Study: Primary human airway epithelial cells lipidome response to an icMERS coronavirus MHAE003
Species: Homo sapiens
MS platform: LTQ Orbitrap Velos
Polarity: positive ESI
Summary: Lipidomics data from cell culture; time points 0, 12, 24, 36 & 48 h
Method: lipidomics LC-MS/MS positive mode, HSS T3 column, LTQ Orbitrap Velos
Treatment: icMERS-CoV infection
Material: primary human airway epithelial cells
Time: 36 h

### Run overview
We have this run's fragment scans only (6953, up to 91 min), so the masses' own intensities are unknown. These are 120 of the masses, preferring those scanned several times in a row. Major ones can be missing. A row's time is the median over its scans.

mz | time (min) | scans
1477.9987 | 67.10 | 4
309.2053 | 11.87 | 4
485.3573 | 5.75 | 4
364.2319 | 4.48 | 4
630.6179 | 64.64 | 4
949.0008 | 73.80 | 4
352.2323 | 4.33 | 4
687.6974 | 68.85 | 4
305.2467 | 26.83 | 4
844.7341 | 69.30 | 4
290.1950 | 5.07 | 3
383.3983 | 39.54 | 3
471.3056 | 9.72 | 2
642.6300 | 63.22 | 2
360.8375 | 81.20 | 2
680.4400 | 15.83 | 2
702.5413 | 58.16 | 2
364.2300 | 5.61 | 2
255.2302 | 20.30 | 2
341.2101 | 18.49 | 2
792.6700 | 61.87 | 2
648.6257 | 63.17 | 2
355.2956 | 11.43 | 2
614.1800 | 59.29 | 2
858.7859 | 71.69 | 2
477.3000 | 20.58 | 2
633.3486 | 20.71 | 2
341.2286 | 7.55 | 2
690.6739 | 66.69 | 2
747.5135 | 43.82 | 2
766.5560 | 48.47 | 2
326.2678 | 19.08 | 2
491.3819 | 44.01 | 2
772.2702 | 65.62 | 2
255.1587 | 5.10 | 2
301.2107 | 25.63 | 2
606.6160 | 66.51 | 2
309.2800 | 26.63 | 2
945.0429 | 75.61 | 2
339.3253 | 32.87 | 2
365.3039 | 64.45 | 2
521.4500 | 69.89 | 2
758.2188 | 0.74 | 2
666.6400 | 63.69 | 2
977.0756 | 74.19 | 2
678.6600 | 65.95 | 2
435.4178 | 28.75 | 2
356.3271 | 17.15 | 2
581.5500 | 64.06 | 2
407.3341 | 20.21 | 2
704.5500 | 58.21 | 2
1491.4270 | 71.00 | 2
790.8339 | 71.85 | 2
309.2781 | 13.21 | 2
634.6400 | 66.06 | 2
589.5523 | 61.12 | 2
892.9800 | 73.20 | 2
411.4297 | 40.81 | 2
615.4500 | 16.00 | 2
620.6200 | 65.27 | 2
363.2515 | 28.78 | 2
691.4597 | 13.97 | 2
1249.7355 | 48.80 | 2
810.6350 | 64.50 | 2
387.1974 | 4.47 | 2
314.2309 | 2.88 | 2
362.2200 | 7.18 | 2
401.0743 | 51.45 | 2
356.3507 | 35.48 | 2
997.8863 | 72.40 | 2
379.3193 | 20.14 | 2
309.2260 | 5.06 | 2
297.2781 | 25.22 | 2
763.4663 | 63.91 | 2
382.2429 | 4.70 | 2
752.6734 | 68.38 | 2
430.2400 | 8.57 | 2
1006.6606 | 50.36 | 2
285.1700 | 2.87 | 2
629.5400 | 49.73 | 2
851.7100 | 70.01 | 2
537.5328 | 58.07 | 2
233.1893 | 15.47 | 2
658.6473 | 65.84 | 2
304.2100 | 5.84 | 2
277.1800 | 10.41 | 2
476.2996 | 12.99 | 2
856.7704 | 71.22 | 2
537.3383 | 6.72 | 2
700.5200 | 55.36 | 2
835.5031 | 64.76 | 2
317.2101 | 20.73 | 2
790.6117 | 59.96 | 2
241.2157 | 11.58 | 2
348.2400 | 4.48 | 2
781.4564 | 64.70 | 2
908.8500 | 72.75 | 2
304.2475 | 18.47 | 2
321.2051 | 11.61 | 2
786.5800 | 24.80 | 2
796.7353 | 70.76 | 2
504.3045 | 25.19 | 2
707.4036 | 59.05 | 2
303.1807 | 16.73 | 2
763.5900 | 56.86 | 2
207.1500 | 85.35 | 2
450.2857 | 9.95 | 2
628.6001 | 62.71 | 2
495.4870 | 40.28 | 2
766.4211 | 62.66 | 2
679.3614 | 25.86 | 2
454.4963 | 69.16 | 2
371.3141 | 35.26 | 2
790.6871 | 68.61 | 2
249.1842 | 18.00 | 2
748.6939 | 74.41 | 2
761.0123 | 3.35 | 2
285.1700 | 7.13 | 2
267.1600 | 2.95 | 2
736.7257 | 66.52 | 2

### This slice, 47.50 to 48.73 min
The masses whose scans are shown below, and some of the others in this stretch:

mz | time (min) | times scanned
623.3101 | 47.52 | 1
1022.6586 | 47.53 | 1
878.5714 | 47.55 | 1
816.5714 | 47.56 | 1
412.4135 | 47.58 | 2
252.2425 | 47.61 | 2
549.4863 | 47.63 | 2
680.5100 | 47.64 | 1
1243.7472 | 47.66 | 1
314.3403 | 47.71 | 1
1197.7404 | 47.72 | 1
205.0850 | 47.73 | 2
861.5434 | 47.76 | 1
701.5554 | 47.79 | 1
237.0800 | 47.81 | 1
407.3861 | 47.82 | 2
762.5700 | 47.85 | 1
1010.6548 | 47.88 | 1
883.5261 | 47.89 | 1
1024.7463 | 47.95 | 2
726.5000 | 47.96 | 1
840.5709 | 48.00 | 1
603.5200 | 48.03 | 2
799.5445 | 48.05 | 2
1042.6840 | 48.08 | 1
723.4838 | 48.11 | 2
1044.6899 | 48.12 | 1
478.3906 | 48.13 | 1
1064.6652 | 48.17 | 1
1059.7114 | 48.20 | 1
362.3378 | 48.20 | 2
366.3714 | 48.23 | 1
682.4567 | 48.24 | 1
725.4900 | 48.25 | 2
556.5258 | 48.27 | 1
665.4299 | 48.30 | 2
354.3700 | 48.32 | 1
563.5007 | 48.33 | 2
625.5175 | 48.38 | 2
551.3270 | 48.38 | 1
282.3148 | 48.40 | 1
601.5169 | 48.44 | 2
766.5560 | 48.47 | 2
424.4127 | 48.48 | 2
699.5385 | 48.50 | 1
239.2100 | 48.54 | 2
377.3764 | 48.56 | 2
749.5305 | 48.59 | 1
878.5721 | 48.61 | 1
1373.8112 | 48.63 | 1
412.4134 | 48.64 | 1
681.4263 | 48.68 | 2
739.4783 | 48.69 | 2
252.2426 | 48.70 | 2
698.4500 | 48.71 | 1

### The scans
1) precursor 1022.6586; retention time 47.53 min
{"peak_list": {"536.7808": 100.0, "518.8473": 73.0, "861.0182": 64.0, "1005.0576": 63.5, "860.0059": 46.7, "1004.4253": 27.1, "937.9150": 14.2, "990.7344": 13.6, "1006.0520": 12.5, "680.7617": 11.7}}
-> Ion formula probably C52H96NO18+. A better scan would help confirm this.

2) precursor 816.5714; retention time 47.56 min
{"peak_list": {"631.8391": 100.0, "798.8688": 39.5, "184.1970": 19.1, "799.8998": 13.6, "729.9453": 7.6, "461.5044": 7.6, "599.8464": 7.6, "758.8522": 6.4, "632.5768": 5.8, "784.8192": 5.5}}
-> Ion formula probably C44H83NO10P+. Much of the strong signal is not assigned to this ion.

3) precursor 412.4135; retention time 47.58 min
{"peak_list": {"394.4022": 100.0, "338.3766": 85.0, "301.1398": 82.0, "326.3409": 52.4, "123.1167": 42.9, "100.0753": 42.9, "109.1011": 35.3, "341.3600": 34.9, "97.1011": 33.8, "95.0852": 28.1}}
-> Ion formula probably C26H54NO2+. A better scan would help confirm this.
Peak formulas, by exact mass:
394.4022 = C26H52NO+ (H2O lost)
338.3766 = C23H48N+ (C3H6O2 lost)
326.3409 = C21H44NO+ (C5H10O lost)
123.1167 = C9H15+
109.1011 = C8H13+
100.0753 = C5H10NO+
97.1011 = C7H13+
95.0852 = C7H11+

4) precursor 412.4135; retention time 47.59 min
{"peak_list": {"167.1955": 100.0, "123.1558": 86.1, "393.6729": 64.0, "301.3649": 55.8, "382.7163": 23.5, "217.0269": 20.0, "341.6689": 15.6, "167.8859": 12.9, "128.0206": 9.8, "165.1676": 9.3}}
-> Ion formula probably C26H54NO2+. Much of the strong signal is not assigned to this ion.

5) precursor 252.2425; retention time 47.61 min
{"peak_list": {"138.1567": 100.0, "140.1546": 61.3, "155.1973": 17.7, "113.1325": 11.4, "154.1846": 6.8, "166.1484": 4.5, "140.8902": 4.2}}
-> Composition C15H30N3+; not identified further. A better scan would help confirm this. Much of the strong signal is not assigned to this ion.

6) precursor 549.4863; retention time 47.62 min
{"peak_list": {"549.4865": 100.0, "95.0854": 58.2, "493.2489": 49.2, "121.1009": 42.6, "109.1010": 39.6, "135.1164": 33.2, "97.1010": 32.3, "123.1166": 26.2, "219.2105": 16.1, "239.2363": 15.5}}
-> C35H65O4+; most likely C35H66O5 as [M+H-H2O]+. No structure assigned. Likely class: Glycerolipids.
Peak formulas, by exact mass:
549.4865 = C35H65O4+ (precursor)
239.2363 = C16H31O+
219.2105 = C16H27+
135.1164 = C10H15+
123.1166 = C9H15+
121.1009 = C9H13+
109.1010 = C8H13+
97.1010 = C7H13+
95.0854 = C7H11+

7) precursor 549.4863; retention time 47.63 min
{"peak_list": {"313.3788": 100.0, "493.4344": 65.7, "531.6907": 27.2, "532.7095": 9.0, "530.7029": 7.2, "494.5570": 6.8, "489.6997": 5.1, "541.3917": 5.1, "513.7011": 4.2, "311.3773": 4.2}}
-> Composition C35H65O4+; not identified further. A better scan would help confirm this. Much of the strong signal is not assigned to this ion.

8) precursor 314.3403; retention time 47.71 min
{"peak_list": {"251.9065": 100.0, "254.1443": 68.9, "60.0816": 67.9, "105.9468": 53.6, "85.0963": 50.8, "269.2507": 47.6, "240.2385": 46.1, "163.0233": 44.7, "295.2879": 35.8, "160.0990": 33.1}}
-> Ion formula probably C20H44NO+. A better scan would help confirm this. Much of the strong signal is not assigned to this ion.

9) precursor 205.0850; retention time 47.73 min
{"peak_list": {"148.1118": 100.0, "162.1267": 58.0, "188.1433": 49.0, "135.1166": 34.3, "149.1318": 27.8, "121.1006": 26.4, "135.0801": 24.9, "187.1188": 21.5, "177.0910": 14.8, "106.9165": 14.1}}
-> Ion formula probably C12H13O3+. The call may need more than this one scan.

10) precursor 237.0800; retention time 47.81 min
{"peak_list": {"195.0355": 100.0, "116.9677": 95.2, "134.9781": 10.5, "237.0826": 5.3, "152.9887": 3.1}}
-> Likely inorganic or metal-containing ion.

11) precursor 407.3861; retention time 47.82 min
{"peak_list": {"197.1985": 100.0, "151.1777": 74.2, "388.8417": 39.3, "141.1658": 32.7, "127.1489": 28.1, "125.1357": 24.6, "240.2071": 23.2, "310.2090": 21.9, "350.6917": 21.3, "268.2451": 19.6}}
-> Composition C27H51O2+; not identified further. A better scan would help confirm this. Much of the strong signal is not assigned to this ion.

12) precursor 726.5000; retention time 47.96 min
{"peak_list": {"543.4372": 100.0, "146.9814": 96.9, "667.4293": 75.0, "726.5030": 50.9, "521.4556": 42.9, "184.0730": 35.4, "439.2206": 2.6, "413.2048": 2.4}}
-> C38H74NNaO8P+; most likely C38H74NO8P as [M+Na]+. No structure assigned. Likely class: Glycerophospholipids.
Peak formulas, by exact mass:
726.5030 = C38H74NNaO8P+ (precursor)
667.4293 = C35H65NaO8P+ (C3H9N lost)
521.4556 = C33H61O4+
146.9814 = C2H5NaO4P+

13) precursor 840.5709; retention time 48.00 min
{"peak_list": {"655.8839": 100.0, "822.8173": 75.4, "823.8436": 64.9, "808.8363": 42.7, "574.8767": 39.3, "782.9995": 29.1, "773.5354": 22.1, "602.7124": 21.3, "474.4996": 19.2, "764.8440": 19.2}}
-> Ion formula probably C46H83NO10P+. Much of the strong signal is not assigned to this ion.

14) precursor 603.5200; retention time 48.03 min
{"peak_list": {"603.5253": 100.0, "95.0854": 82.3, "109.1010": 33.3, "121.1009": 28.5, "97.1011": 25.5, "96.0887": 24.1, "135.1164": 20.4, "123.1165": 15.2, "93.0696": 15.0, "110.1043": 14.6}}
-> Low-mass fragments fit 135.1164 C10H15+, 123.1165 C9H15+, 121.1009 C9H13+, 109.1010 C8H13+, 97.1011 C7H13+, 95.0854 C7H11+, 93.0696 C7H9+.

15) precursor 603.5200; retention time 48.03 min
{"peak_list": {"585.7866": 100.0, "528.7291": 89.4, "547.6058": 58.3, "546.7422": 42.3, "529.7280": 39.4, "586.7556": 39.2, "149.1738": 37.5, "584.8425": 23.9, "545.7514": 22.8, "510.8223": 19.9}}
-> Likely inorganic or metal-containing ion.

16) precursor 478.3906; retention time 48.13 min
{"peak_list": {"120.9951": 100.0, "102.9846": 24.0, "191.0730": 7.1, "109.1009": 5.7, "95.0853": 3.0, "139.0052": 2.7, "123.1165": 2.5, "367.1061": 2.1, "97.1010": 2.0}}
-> Formula candidates: C26H56NO4S+ 0.38. Low-mass fragments fit 109.1009 C8H13+.

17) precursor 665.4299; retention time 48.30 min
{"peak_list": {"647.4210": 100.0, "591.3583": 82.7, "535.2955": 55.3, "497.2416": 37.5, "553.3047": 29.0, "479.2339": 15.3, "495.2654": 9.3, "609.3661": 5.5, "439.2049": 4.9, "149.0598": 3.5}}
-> Formula candidates: C43H57N2O4+ 0.32. Losses from the precursor: H2O to 647.4210.

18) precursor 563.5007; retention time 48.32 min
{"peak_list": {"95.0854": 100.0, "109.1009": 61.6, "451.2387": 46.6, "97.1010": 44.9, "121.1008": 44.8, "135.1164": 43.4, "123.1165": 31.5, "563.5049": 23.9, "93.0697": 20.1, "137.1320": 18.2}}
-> Ion formula probably C36H67O4+.
Peak formulas, by exact mass:
563.5049 = C36H67O4+ (precursor)
137.1320 = C10H17+
135.1164 = C10H15+
123.1165 = C9H15+
121.1008 = C9H13+
109.1009 = C8H13+
97.1010 = C7H13+
95.0854 = C7H11+
93.0697 = C7H9+

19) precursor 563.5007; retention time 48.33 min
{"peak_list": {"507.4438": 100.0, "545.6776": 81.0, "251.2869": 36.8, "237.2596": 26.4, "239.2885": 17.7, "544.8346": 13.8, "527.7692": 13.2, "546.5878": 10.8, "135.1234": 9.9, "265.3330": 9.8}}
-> Composition C36H67O4+; not identified further. A better scan would help confirm this.

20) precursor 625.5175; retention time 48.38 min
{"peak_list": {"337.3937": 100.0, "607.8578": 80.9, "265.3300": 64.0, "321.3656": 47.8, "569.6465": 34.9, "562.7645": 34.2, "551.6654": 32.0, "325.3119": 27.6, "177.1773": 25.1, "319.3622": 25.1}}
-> Composition C41H69O4+; not identified further. A better scan would help confirm this. Much of the strong signal is not assigned to this ion.

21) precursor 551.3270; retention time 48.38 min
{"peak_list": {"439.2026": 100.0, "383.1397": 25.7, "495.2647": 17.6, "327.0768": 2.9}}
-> Tentatively bis(2,4-ditert-butylphenyl) phenyl phosphate, CC(C)(C)c1ccc(OP(=O)(Oc2ccccc2)Oc2ccc(C(C)(C)C)cc2C(C)(C)C)c(C(C)(C)C)c1 or a related isomer (C34H47O4P, [M+H]+). Likely class: Organic phosphoric acids and derivatives.
Structure candidates for C34H47O4P [M+H]+, most likely first:
bis(2,4-ditert-butylphenyl) phenyl phosphate, CC(C)(C)c1ccc(OP(=O)(Oc2ccccc2)Oc2ccc(C(C)(C)C)cc2C(C)(C)C)c(C(C)(C)C)c1 (0.34)
none of these (0.66)
Peak formulas, by exact mass:
495.2647 = C30H40O4P+ (C4H8 lost)
439.2026 = C26H32O4P+ (C8H16 lost)
383.1397 = C22H24O4P+ (C12H24 lost)

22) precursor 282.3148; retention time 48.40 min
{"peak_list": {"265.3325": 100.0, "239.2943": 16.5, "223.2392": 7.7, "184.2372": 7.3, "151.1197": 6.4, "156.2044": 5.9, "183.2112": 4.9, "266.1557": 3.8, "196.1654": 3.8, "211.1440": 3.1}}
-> Ion formula probably C19H40N+. A better scan would help confirm this. Much of the strong signal is not assigned to this ion.

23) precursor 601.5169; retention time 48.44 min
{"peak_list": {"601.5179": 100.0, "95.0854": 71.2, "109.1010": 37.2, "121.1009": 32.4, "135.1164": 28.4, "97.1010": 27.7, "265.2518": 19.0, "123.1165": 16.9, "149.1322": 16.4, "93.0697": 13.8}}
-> C39H69O4+; most likely C39H70O5 as [M+H-H2O]+. No structure assigned.
Peak formulas, by exact mass:
601.5179 = C39H69O4+ (precursor)
265.2518 = C18H33O+
149.1322 = C11H17+
135.1164 = C10H15+
123.1165 = C9H15+
121.1009 = C9H13+
109.1010 = C8H13+
97.1010 = C7H13+
95.0854 = C7H11+
93.0697 = C7H9+

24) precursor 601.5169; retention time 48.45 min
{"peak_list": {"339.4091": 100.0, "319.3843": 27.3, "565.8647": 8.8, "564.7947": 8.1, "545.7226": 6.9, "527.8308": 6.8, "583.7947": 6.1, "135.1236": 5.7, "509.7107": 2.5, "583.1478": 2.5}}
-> Ion formula probably C39H69O4+. A better scan would help confirm this. Much of the strong signal is not assigned to this ion.

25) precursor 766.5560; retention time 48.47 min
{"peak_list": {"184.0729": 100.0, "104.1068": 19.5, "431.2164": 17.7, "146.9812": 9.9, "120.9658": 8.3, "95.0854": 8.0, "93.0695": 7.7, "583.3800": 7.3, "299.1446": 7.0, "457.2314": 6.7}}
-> Ion formula probably C40H81NO10P+. A better scan would help confirm this.
Peak formulas, by exact mass:
184.0729 = C5H15NO4P+
95.0854 = C7H11+
93.0695 = C7H9+

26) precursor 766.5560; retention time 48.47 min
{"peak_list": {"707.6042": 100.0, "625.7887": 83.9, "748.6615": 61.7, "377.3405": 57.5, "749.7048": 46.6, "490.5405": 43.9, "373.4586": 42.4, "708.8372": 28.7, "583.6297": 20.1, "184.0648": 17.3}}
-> Ion formula probably C40H81NO10P+. Much of the strong signal is not assigned to this ion.

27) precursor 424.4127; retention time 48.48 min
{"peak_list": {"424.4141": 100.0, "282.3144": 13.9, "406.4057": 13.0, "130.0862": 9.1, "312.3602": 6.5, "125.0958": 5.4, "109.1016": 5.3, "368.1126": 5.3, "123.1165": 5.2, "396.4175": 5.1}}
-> Ion formula probably C27H54NO2+. A better scan would help confirm this.
Peak formulas, by exact mass:
424.4141 = C27H54NO2+ (precursor)
396.4175 = C26H54NO+ (CO lost)
282.3144 = C19H40N+ (C8H14O2 lost)
130.0862 = C6H12NO2+
125.0958 = C8H13O+
123.1165 = C9H15+
109.1016 = C8H13+

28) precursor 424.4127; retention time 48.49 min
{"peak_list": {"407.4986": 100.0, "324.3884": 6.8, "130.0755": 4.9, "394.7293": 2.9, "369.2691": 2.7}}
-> Composition C27H54NO2+; not identified further. A better scan would help confirm this. Much of the strong signal is not assigned to this ion.

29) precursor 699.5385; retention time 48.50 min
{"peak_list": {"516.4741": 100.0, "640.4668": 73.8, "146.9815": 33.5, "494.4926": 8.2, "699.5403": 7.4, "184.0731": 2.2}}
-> C37H77N2NaO6P+; most likely C37H77N2O6P as [M+Na]+. No structure assigned.
Peak formulas, by exact mass:
699.5403 = C37H77N2NaO6P+ (precursor)
640.4668 = C34H68NNaO6P+ (C3H9N lost)
494.4926 = C32H64NO2+
146.9815 = C2H5NaO4P+

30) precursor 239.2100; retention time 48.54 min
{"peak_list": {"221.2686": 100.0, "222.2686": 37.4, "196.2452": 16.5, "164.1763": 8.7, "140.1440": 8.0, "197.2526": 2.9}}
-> Composition C14H27N2O+; not identified further. A better scan would help confirm this. Much of the strong signal is not assigned to this ion.

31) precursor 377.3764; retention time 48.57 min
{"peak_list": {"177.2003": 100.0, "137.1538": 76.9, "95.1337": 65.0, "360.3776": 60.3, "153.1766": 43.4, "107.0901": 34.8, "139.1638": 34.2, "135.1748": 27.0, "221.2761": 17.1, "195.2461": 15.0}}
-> Ion formula probably C26H49O+. A better scan would help confirm this. Much of the strong signal is not assigned to this ion.

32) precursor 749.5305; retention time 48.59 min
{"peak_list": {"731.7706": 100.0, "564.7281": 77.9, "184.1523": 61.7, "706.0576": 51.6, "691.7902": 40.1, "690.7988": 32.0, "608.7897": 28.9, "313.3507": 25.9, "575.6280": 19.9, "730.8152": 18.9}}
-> Ion formula probably C40H78O10P+. Another ion of the same compound would help confirm this. Much of the strong signal is not assigned to this ion.

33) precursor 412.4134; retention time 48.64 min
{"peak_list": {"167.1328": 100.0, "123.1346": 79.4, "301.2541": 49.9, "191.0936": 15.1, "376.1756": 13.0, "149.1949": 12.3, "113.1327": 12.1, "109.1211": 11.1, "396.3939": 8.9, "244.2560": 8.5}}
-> Ion formula probably C26H54NO2+. A better scan would help confirm this. Much of the strong signal is not assigned to this ion.

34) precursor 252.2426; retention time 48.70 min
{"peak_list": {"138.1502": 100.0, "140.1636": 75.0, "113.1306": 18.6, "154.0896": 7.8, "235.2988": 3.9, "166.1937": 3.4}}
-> Composition C15H30N3+; not identified further. A better scan would help confirm this. Much of the strong signal is not assigned to this ion.

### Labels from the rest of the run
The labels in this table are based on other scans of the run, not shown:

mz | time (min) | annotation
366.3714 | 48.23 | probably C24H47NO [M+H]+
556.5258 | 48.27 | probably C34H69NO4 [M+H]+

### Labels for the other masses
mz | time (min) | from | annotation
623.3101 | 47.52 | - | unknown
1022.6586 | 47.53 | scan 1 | tentatively C52H96NO18+
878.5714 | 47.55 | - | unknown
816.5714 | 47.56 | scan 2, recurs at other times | tentatively C44H83NO10P+ (the spectrum may be mixed) (perhaps background, or a peak's tail)
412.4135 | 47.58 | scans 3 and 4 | tentatively C26H54NO2+
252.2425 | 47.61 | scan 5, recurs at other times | probably C15H30N3+ (the spectrum may be mixed) (perhaps background, or a peak's tail)
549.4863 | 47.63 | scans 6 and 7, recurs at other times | probably C35H66O5 [M+H-H2O]+ (perhaps background, or a peak's tail)
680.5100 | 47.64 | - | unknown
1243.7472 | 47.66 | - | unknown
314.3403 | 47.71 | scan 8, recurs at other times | tentatively C20H44NO+ (the spectrum may be mixed) (perhaps background, or a peak's tail)
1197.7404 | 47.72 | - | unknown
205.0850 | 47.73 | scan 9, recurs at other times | tentatively C12H13O3+ (perhaps background, or a peak's tail)
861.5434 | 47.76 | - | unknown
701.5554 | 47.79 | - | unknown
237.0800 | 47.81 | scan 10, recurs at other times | probably an inorganic or metal-containing ion (perhaps background, or a peak's tail)
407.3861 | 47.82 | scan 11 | probably C27H51O2+ (the spectrum may be mixed)
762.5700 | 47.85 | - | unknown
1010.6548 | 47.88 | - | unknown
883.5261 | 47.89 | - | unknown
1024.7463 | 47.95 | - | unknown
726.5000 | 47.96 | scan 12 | probably C38H74NO8P [M+Na]+
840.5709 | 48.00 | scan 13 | tentatively C46H83NO10P+ (the spectrum may be mixed)
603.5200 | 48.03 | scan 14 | unknown
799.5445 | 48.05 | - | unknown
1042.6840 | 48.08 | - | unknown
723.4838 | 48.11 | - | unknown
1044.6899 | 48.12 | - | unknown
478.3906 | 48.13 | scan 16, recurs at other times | unknown (perhaps background, or a peak's tail)
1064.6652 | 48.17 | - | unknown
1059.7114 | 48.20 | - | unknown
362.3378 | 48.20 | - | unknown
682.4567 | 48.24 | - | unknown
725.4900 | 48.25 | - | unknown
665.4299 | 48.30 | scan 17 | unknown
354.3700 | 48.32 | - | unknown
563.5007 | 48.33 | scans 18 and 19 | tentatively C36H67O4+
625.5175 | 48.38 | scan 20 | probably C41H69O4+ (the spectrum may be mixed)
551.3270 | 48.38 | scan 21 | tentatively bis(2,4-ditert-butylphenyl) phenyl phosphate or an isomer, C34H47O4P [M+H]+, usually a lab contaminant
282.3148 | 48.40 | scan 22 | tentatively C19H40N+ (the spectrum may be mixed)
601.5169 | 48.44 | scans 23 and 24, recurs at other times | probably C39H70O5 [M+H-H2O]+ (perhaps background, or a peak's tail)
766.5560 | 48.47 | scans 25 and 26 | tentatively C40H81NO10P+
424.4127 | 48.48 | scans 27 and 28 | tentatively C27H54NO2+
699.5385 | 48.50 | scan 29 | probably C37H77N2O6P [M+Na]+
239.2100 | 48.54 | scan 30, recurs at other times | probably C14H27N2O+ (the spectrum may be mixed) (perhaps background, or a peak's tail)
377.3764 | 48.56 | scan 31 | tentatively C26H49O+ (the spectrum may be mixed)
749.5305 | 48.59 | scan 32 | tentatively C40H78O10P+ (the spectrum may be mixed)
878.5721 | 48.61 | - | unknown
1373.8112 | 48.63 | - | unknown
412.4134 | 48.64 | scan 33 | tentatively C26H54NO2+ (the spectrum may be mixed)
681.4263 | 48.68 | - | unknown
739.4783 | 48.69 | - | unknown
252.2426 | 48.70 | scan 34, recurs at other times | probably C15H30N3+ (the spectrum may be mixed) (perhaps background, or a peak's tail)
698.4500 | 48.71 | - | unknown